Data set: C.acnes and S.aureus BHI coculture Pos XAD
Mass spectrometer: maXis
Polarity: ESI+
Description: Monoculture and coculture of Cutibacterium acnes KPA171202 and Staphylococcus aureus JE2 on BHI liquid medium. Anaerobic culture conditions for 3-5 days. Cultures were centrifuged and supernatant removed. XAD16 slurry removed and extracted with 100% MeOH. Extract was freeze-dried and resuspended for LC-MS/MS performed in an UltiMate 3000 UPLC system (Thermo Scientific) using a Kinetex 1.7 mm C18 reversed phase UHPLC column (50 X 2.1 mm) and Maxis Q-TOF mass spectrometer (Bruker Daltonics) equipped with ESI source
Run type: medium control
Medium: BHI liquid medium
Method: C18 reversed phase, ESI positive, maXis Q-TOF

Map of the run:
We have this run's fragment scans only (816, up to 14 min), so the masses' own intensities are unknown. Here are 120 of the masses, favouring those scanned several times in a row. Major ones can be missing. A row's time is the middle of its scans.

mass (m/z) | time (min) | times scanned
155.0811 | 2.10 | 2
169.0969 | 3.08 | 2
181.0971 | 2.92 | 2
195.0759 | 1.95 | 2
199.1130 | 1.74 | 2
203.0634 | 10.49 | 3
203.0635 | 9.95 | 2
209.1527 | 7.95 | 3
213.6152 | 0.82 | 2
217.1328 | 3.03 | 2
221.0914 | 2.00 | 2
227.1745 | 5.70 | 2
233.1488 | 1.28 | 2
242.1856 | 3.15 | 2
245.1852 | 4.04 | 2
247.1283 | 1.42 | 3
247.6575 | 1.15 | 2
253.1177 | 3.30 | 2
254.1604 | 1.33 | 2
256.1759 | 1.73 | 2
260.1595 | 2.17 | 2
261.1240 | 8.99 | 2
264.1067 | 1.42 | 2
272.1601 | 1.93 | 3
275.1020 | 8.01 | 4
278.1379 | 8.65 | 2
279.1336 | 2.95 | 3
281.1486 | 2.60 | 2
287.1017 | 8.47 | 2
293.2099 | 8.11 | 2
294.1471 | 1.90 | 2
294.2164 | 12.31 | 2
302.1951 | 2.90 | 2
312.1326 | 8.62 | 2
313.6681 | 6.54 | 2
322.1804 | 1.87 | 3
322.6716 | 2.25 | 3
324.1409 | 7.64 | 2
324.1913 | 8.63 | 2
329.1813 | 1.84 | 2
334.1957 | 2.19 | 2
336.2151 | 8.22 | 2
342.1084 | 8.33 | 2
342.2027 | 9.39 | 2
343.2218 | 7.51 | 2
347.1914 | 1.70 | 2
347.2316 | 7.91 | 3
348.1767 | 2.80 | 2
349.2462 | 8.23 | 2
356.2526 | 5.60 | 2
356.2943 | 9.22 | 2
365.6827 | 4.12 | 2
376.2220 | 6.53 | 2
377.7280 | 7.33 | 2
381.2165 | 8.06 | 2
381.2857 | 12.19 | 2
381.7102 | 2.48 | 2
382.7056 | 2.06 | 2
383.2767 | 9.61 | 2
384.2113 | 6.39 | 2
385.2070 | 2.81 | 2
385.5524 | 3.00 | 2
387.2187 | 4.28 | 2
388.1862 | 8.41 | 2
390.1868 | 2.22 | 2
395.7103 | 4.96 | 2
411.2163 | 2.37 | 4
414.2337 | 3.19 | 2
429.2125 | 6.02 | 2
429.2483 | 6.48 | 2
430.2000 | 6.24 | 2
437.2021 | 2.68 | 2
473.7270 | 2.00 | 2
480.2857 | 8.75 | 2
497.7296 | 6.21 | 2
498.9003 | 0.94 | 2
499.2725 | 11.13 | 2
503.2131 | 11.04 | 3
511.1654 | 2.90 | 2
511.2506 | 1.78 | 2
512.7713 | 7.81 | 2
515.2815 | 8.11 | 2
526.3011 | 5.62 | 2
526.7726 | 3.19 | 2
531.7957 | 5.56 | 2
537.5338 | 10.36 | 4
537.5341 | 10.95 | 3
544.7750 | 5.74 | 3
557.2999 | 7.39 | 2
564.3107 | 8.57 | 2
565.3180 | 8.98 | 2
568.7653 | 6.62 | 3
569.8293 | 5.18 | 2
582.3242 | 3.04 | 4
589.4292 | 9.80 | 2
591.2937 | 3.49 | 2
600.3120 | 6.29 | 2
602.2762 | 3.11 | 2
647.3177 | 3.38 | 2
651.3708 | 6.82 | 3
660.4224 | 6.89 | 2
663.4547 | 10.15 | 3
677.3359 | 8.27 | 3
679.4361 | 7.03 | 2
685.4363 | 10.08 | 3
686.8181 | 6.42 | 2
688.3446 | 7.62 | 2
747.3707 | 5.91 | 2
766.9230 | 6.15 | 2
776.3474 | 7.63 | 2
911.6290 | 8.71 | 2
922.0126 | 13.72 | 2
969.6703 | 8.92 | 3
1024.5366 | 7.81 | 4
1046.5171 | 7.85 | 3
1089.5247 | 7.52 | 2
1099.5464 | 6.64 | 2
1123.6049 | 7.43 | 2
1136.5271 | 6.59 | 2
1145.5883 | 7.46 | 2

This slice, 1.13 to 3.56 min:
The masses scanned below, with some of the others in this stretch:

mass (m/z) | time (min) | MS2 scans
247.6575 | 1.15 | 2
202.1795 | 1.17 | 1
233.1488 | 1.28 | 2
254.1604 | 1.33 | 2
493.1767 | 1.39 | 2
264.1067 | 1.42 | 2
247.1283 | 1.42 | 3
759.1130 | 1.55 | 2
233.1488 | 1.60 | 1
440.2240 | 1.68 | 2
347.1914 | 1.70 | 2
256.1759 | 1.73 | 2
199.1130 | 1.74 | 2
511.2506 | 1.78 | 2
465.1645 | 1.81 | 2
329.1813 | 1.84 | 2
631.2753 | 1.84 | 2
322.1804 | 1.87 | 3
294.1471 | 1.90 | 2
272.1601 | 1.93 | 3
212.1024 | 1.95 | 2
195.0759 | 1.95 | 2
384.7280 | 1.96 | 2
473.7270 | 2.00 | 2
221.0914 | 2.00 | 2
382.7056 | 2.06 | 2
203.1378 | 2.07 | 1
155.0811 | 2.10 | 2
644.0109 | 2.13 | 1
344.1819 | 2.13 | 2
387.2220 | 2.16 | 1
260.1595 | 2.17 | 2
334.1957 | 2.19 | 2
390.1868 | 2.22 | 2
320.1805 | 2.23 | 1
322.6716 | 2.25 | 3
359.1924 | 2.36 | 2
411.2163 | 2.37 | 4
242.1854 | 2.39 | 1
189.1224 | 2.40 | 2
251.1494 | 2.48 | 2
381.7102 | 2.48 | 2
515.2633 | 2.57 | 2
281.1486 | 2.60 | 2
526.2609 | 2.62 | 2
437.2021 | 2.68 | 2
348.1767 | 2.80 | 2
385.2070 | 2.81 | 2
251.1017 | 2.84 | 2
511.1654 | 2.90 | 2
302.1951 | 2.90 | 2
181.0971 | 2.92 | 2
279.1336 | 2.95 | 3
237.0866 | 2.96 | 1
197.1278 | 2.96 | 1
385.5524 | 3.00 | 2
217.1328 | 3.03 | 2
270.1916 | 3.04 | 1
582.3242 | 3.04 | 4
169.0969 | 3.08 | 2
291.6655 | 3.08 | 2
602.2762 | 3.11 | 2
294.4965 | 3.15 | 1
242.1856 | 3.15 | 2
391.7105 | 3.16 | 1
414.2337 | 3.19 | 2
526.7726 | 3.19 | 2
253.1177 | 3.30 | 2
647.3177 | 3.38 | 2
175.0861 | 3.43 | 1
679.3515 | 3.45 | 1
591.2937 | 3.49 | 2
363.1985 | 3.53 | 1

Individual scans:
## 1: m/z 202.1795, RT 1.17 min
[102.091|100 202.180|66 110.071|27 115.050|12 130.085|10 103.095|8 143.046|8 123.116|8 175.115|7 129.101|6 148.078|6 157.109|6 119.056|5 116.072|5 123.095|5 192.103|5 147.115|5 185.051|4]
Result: Ion C11H24NO2+, likely [M+H]+ of C11H23NO2; structure open.
Possible structures for C11H23NO2 [M+H]+ (probability): 4-Hydroxy-1-(2-hydroxyethyl)-2,2,6,6-tetramethylpiperidine, CC1(C)CC(O)CC(C)(C)N1CCO, p=10%; something else, p=90%
Peaks: m/z 202.180 C11H24NO2+ precursor; m/z 123.116 C9H15+; m/z 102.091 C5H12NO+

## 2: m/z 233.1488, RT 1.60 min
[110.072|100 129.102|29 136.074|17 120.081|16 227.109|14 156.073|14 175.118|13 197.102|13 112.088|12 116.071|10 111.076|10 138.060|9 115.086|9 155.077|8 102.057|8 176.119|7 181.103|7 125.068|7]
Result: Ion C10H21N2O4+, likely [M+H]+ of C10H20N2O4; structure open. Likely class: Carboxylic acids and derivatives.
Peaks: m/z 129.102 C6H13N2O+; m/z 120.081 C8H10N+; m/z 116.071 C5H10NO2+; m/z 115.086 C5H11N2O+

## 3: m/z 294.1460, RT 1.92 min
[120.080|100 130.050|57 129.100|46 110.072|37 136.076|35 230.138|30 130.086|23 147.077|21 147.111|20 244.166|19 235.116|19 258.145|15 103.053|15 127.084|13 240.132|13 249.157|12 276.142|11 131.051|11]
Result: By mass alone: 136.076 C8H10NO+, 130.086 C6H12NO2+, 130.050 C5H8NO3+, 120.080 C8H10N+.

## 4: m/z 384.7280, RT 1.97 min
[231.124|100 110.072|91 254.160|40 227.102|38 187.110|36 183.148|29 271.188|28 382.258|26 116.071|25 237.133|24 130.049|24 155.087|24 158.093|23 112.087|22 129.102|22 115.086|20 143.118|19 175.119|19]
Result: By mass alone: 143.118 C7H15N2O+, 130.049 C5H8NO3+, 129.102 C6H13N2O+, 116.071 C5H10NO2+, 115.086 C5H11N2O+.

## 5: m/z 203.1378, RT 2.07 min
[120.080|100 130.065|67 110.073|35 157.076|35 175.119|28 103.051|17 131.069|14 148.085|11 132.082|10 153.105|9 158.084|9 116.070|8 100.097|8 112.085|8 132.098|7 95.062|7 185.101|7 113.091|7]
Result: By mass alone: 116.070 C5H10NO2+.

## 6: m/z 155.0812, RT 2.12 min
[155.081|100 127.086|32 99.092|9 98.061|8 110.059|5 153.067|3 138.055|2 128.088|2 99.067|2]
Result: The ion is C7H11N2O2+. Likely class: Carboxylic acids and derivatives.
Peaks: m/z 155.081 C7H11N2O2+ precursor; m/z 138.055 C7H8NO2+; m/z 127.086 C6H11N2O+; m/z 110.059 C6H8NO+; m/z 99.092 C5H11N2+; m/z 98.061 C5H8NO+

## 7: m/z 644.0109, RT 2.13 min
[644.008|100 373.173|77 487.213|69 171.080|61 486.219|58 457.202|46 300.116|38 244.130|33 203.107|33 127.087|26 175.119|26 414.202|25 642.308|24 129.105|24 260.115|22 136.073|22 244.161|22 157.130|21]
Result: Ion formula probably C23H19BrN9O5S2+.

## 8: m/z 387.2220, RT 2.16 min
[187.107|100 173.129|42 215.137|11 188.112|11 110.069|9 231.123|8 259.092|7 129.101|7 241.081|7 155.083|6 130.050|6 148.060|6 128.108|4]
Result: Ion C17H31N4O6+, likely [M+H]+ of C17H30N4O6; structure open.
Possible structures for C17H30N4O6 [M+H]+ (probability): CCC(C)C(NC(=O)C(N)CO)C(=O)N1CCCC1C(=O)NC(C)C(=O)O (in silico), p=8%; CC(C)CC(NC(=O)C(N)CO)C(=O)N1CCCC1C(=O)NC(C)C(=O)O (in silico), p=7%; CC(NC(=O)C1CCCN1C(=O)C(NC(=O)C(N)C(C)O)C(C)C)C(=O)O (in silico), p=3%; something else, p=82%
Peaks: m/z 259.092 C10H15N2O6+; m/z 241.081 C10H13N2O5+; m/z 231.123 C11H19O5+; m/z 215.137 C10H19N2O3+; m/z 187.107 C8H15N2O3+; m/z 173.129 C8H17N2O2+; m/z 148.060 C5H10NO4+; m/z 130.050 C5H8NO3+

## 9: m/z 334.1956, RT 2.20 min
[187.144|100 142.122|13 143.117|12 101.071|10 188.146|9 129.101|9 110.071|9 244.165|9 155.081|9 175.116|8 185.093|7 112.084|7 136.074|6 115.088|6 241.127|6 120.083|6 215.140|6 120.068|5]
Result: Ion C14H28N3O6+, likely [M+H]+ of C14H27N3O6; structure open.
Peaks: m/z 244.165 C11H22N3O3+; m/z 187.144 C9H19N2O2+; m/z 185.093 C8H13N2O3+; m/z 155.081 C7H11N2O2+; m/z 143.117 C7H15N2O+; m/z 142.122 C8H16NO+; m/z 136.074 C8H10NO+; m/z 129.101 C6H13N2O+; m/z 110.071 C5H8N3+; m/z 101.071 C4H9N2O+

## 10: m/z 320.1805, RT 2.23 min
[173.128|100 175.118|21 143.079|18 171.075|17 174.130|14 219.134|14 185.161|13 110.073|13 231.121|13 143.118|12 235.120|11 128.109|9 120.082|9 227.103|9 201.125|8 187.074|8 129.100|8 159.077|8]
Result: Ion C13H26N3O6+, likely [M+H]+ of C13H25N3O6; structure open.
Peaks: m/z 231.121 C11H19O5+; m/z 227.103 C10H15N2O4+; m/z 219.134 C9H19N2O4+; m/z 187.074 C12H11O2+; m/z 173.128 C8H17N2O2+; m/z 171.075 C7H11N2O3+; m/z 159.077 C6H11N2O3+; m/z 143.118 C7H15N2O+

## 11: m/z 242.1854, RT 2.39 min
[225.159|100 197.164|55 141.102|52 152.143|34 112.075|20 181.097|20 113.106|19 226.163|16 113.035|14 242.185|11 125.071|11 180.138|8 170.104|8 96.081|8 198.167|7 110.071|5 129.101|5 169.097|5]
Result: Ion C12H24N3O2+, likely [M+H]+ of C12H23N3O2; structure open.
Possible structures for C12H23N3O2 [M+H]+ (probability): 3-(4-aminobutyl)-6-(2-methylpropyl)piperazine-2,5-dione, CC(C)CC1NC(=O)C(CCCCN)NC1=O, p=25%; 3-(4-aminobutyl)-6-[(2S)-butan-2-yl]piperazine-2,5-dione, CCC(C)C1NC(=O)C(CCCCN)NC1=O (in silico), p=6%; something else, p=69%
Peaks: m/z 242.185 C12H24N3O2+ precursor; m/z 225.159 C12H21N2O2+; m/z 197.164 C11H21N2O+; m/z 180.138 C11H18NO+; m/z 169.097 C8H13N2O2+; m/z 152.143 C10H18N+; m/z 141.102 C7H13N2O+; m/z 125.071 C6H9N2O+; m/z 113.106 C6H13N2+; m/z 113.035 C4H5N2O2+; m/z 112.075 C6H10NO+; m/z 110.071 C5H8N3+; m/z 96.081 C6H10N+

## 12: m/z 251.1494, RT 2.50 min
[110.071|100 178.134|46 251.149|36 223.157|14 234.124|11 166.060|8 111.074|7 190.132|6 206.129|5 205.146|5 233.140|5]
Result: The ion is C12H19N4O2+. Likely class: Carboxylic acids and derivatives.
Peaks: m/z 251.149 C12H19N4O2+ precursor; m/z 234.124 C12H16N3O2+; m/z 233.140 C12H17N4O+; m/z 206.129 C11H16N3O+; m/z 178.134 C10H16N3+; m/z 166.060 C7H8N3O2+; m/z 110.071 C5H8N3+

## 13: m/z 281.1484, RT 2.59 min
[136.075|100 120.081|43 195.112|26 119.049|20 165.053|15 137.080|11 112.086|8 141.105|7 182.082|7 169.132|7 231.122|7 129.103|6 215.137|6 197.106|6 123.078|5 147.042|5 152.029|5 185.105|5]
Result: Ion C14H21N2O4+, likely [M+H]+ of C14H20N2O4; structure open. Likely class: Carboxylic acids and derivatives.
Possible structures for C14H20N2O4 [M+H]+ (probability): 2-(5-aminopentanoylamino)-3-(4-hydroxyphenyl)propanoic acid, NCCCCC(=O)NC(Cc1ccc(O)cc1)C(=O)O, p=8%; Val-Tyr, CC(C)C(N)C(=O)NC(Cc1ccc(O)cc1)C(=O)O, p=7%; something else, p=85%
Peaks: m/z 215.137 C10H19N2O3+; m/z 197.106 C13H13N2+; m/z 195.112 C10H15N2O2+; m/z 169.132 C9H17N2O+; m/z 136.075 C8H10NO+; m/z 120.081 C8H10N+; m/z 119.049 C8H7O+

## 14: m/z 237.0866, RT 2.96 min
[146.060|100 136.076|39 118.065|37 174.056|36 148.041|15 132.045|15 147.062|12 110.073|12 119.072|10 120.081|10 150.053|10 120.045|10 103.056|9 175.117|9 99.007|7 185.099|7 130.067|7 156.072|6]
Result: Ion C11H13N2O4+, likely [M+H]+ of C11H12N2O4; structure open. This scan alone may not settle the call.
Possible structures for C11H12N2O4 [M+H]+ (probability): Formylkynurenine, NC(CC(=O)c1ccccc1NC=O)C(=O)O, p=32%; 4-(2-aminophenyl)-2-formamido-4-oxobutanoic acid, Nc1ccccc1C(=O)CC(NC=O)C(=O)O, p=12%; something else, p=56%
Peaks: m/z 146.060 C9H8NO+; m/z 136.076 C8H10NO+; m/z 120.081 C8H10N+; m/z 120.045 C7H6NO+; m/z 119.072 C8H9N+•; m/z 118.065 C8H8N+; m/z 99.007 C4H3O3+

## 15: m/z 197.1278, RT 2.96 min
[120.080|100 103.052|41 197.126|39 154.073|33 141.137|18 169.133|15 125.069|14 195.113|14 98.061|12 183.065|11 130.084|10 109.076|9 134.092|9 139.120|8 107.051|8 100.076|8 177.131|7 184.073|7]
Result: The ion is C10H17N2O2+.
Peaks: m/z 197.126 C10H17N2O2+ precursor; m/z 169.133 C9H17N2O+; m/z 154.073 C7H10N2O2+•; m/z 141.137 C8H17N2+; m/z 120.080 C8H10N+; m/z 109.076 C6H9N2+; m/z 100.076 C5H10NO+

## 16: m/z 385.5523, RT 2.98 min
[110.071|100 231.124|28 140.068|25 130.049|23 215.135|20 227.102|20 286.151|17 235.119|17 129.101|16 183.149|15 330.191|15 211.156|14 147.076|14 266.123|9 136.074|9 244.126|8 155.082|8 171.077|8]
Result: By mass alone: 147.076 C5H11N2O3+, 130.049 C5H8NO3+.

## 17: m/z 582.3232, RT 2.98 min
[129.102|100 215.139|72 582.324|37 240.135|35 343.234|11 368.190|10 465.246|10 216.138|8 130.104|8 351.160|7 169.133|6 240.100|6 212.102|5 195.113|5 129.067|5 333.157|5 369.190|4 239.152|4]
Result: Ion C26H44N7O8+, likely [M+H]+ of C26H43N7O8; structure open. Likely class: Polypeptides.
Peaks: m/z 582.324 C26H44N7O8+ precursor; m/z 369.190 C19H29O7+; m/z 351.160 C11H23N6O7+; m/z 216.138 C14H18NO+; m/z 215.139 C10H19N2O3+; m/z 212.102 C9H14N3O3+; m/z 195.113 C10H15N2O2+; m/z 169.133 C9H17N2O+; m/z 129.102 C6H13N2O+

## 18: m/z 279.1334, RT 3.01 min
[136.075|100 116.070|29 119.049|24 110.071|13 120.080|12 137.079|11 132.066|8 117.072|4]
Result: [M+H]+ of C14H18N2O4. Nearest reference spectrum tyrosyl-proline, C1CC(C(=O)O)N(C(=O)C(N)Cc2ccc(O)cc2)C1; the fit is partial, so an isomer is as likely. Belongs to Carboxylic acids and derivatives.
Peaks: m/z 136.075 C8H10NO+; m/z 120.080 C8H10N+; m/z 119.049 C8H7O+; m/z 116.070 C5H10NO2+

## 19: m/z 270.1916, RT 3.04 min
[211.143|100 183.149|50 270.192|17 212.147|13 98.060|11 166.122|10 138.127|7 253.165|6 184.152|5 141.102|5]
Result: The ion is C12H24N5O2+. Likely class: Carboxylic acids and derivatives.
Peaks: m/z 270.192 C12H24N5O2+ precursor; m/z 253.165 C12H21N4O2+; m/z 211.143 C11H19N2O2+; m/z 183.149 C10H19N2O+; m/z 166.122 C10H16NO+; m/z 141.102 C7H13N2O+; m/z 138.127 C9H16N+; m/z 98.060 C5H8NO+

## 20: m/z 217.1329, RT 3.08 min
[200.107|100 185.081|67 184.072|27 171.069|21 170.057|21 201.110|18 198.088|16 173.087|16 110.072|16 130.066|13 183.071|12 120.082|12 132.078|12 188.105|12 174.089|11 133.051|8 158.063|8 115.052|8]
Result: Ion formula probably C13H17N2O+. The call may need more than this one scan. Some main peaks are unassigned, so the spectrum may be mixed.

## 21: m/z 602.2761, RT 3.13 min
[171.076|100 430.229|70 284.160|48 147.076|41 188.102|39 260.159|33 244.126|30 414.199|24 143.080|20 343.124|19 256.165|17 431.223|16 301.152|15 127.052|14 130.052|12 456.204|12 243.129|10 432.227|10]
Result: Ion C24H40N7O11+, likely [M+H]+ of C24H39N7O11; structure open. Likely class: Carboxylic acids and derivatives.
Peaks: m/z 456.204 C14H30N7O10+; m/z 432.227 C14H34N5O10+; m/z 260.159 C11H22N3O4+; m/z 256.165 C12H22N3O3+; m/z 244.126 C8H16N6O3+•; m/z 243.129 C6H19N4O6+; m/z 188.102 C7H14N3O3+; m/z 171.076 C7H11N2O3+; m/z 147.076 C5H11N2O3+; m/z 130.052 C8H6N2+•

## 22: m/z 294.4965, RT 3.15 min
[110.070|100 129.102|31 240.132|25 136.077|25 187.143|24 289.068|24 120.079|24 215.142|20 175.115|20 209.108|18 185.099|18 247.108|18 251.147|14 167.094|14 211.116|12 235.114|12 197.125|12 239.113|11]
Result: No annotation.

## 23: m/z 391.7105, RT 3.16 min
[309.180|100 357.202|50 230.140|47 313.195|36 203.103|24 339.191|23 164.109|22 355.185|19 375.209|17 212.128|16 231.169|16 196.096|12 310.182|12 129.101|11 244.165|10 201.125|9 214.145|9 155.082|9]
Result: No confident match or formula.

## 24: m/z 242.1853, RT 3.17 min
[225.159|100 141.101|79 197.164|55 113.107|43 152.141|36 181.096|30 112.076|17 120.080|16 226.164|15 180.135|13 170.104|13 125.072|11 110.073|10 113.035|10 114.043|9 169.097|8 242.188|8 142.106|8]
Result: Ion C12H24N3O2+, likely [M+H]+ of C12H23N3O2; structure open.
Possible structures for C12H23N3O2 [M+H]+ (probability): 3-(4-aminobutyl)-6-(2-methylpropyl)piperazine-2,5-dione, CC(C)CC1NC(=O)C(CCCCN)NC1=O, p=25%; 3-(4-aminobutyl)-6-[(2S)-butan-2-yl]piperazine-2,5-dione, CCC(C)C1NC(=O)C(CCCCN)NC1=O (in silico), p=6%; something else, p=69%
Peaks: m/z 242.188 C12H24N3O2+ precursor; m/z 225.159 C12H21N2O2+; m/z 197.164 C11H21N2O+; m/z 169.097 C8H13N2O2+; m/z 141.101 C7H13N2O+; m/z 120.080 C8H10N+; m/z 113.107 C6H13N2+; m/z 113.035 C4H5N2O2+; m/z 112.076 C6H10NO+

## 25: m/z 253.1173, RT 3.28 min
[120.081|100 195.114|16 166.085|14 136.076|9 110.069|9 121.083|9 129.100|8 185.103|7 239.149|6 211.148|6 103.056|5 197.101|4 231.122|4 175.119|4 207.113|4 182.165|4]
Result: Ion C12H17N2O4+, likely [M+H]+ of C12H16N2O4; structure open. Likely class: Carboxylic acids and derivatives.
Peaks: m/z 207.113 C11H15N2O2+; m/z 136.076 C8H10NO+; m/z 120.081 C8H10N+

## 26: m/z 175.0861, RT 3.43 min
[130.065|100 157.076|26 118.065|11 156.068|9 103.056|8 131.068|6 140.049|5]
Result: Ion C10H11N2O+, likely [M+H]+ of C10H10N2O; structure open.
Possible structures for C10H10N2O [M+H]+ (probability): 2-amino-1-(1H-indol-3-yl)ethanone, NCC(=O)c1c[nH]c2ccccc12, p=17%; something else, p=83%
Peaks: m/z 157.076 C10H9N2+; m/z 140.049 C10H6N+; m/z 130.065 C9H8N+; m/z 118.065 C8H8N+

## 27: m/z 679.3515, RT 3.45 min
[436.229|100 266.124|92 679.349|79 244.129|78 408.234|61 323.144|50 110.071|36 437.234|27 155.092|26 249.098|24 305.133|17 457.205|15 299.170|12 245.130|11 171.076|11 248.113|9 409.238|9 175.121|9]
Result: Ion C29H47N10O9+, likely [M+H]+ of C29H46N10O9; structure open. Likely class: Polypeptides.
Possible structures for C29H46N10O9 [M+H]+ (probability): CC(C)CC(NC(=O)CNC(=O)C(CCC(N)=O)NC(=O)C(N)Cc1cnc[nH]1)C(=O)N1CCCC1C(=O)NC(CCC(N)=O)C(=O)O, p=46%; CCC(C)C(NC(=O)CNC(=O)C(CCC(N)=O)NC(=O)C(N)Cc1cnc[nH]1)C(=O)N1CCCC1C(=O)NC(CCC(N)=O)C(=O)O (in silico), p=5%; something else, p=49%
Peaks: m/z 679.349 C29H47N10O9+ precursor; m/z 171.076 C7H11N2O3+; m/z 155.092 C6H11N4O+; m/z 110.071 C5H8N3+

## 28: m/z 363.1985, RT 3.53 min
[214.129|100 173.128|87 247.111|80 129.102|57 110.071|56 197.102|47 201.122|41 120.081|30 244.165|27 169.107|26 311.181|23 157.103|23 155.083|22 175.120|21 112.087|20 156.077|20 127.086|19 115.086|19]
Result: By mass alone: 129.102 C6H13N2O+, 120.081 C8H10N+, 115.086 C5H11N2O+, 110.071 C5H8N3+.

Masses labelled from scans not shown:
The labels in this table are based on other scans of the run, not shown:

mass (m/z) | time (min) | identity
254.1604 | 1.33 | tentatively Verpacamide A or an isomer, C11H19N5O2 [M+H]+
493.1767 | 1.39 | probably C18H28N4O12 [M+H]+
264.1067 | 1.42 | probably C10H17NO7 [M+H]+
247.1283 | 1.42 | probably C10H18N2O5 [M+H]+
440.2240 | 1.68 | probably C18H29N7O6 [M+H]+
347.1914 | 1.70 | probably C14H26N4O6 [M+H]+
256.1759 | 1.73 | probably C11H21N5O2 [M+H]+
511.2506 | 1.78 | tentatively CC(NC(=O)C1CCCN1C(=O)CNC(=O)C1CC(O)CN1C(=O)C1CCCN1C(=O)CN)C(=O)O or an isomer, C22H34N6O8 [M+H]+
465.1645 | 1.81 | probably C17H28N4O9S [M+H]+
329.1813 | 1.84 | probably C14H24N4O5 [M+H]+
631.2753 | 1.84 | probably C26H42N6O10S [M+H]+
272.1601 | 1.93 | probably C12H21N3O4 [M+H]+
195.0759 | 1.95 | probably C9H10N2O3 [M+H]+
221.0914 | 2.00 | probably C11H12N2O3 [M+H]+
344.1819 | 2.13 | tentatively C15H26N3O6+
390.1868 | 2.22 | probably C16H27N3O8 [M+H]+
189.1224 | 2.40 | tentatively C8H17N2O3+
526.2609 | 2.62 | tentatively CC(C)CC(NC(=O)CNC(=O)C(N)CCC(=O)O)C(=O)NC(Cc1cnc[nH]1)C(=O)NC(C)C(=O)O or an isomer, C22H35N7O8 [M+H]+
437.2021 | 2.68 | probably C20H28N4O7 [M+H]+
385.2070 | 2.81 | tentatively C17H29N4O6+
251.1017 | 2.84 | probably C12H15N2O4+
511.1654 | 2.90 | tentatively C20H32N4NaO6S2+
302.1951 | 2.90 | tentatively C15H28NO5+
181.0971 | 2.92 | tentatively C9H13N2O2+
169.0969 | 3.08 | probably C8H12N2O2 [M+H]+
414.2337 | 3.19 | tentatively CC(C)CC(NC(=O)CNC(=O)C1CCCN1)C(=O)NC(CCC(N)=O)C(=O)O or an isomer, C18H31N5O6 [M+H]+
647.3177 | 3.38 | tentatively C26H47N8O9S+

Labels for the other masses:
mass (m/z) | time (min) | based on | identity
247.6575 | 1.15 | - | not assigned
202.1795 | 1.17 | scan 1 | probably C11H23NO2 [M+H]+
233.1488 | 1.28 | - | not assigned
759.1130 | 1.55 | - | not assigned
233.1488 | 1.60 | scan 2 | probably C10H20N2O4 [M+H]+
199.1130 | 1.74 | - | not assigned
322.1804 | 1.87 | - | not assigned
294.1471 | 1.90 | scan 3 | not assigned
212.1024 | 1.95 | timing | probably [M+NH4]+ of the molecule that gives 195.0759 (C9H10N2O3)
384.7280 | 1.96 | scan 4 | not assigned
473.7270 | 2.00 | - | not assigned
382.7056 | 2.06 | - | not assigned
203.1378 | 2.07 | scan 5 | not assigned
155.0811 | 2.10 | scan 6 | C7H11N2O2+
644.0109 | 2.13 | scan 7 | tentatively C23H19BrN9O5S2+
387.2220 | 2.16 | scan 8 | probably C17H30N4O6 [M+H]+
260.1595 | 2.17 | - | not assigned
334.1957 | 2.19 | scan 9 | probably C14H27N3O6 [M+H]+
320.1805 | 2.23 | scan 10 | probably C13H25N3O6 [M+H]+
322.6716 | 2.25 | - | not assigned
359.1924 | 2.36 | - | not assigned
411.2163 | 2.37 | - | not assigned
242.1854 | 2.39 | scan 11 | probably C12H23N3O2 [M+H]+
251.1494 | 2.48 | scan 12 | C12H19N4O2+
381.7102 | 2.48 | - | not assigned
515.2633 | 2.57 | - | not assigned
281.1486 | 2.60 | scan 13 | probably C14H20N2O4 [M+H]+
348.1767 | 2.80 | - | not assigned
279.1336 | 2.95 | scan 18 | tentatively tyrosyl-proline or an isomer, C14H18N2O4 [M+H]+
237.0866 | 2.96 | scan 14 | probably C11H12N2O4 [M+H]+
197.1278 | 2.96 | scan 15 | C10H17N2O2+
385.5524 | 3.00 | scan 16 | not assigned
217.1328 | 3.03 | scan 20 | tentatively C13H17N2O+ (the spectrum may be mixed)
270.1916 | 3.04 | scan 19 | C12H24N5O2+
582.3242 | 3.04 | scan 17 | probably C26H43N7O8 [M+H]+
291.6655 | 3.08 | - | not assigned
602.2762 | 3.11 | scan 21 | probably C24H39N7O11 [M+H]+
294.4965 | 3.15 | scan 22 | not assigned
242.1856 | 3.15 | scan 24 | probably C12H23N3O2 [M+H]+
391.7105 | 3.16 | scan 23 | not assigned
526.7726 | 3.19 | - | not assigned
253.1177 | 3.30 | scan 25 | probably C12H16N2O4 [M+H]+
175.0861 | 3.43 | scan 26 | probably C10H10N2O [M+H]+
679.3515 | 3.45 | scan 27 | probably C29H46N10O9 [M+H]+
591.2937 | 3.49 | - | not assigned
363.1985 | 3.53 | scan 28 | not assigned

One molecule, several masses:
- At 1.95 min, 2 masses probably come from one molecule, C9H10N2O3: 195.0759 [M+H]+ and 212.1024 [M+NH4]+.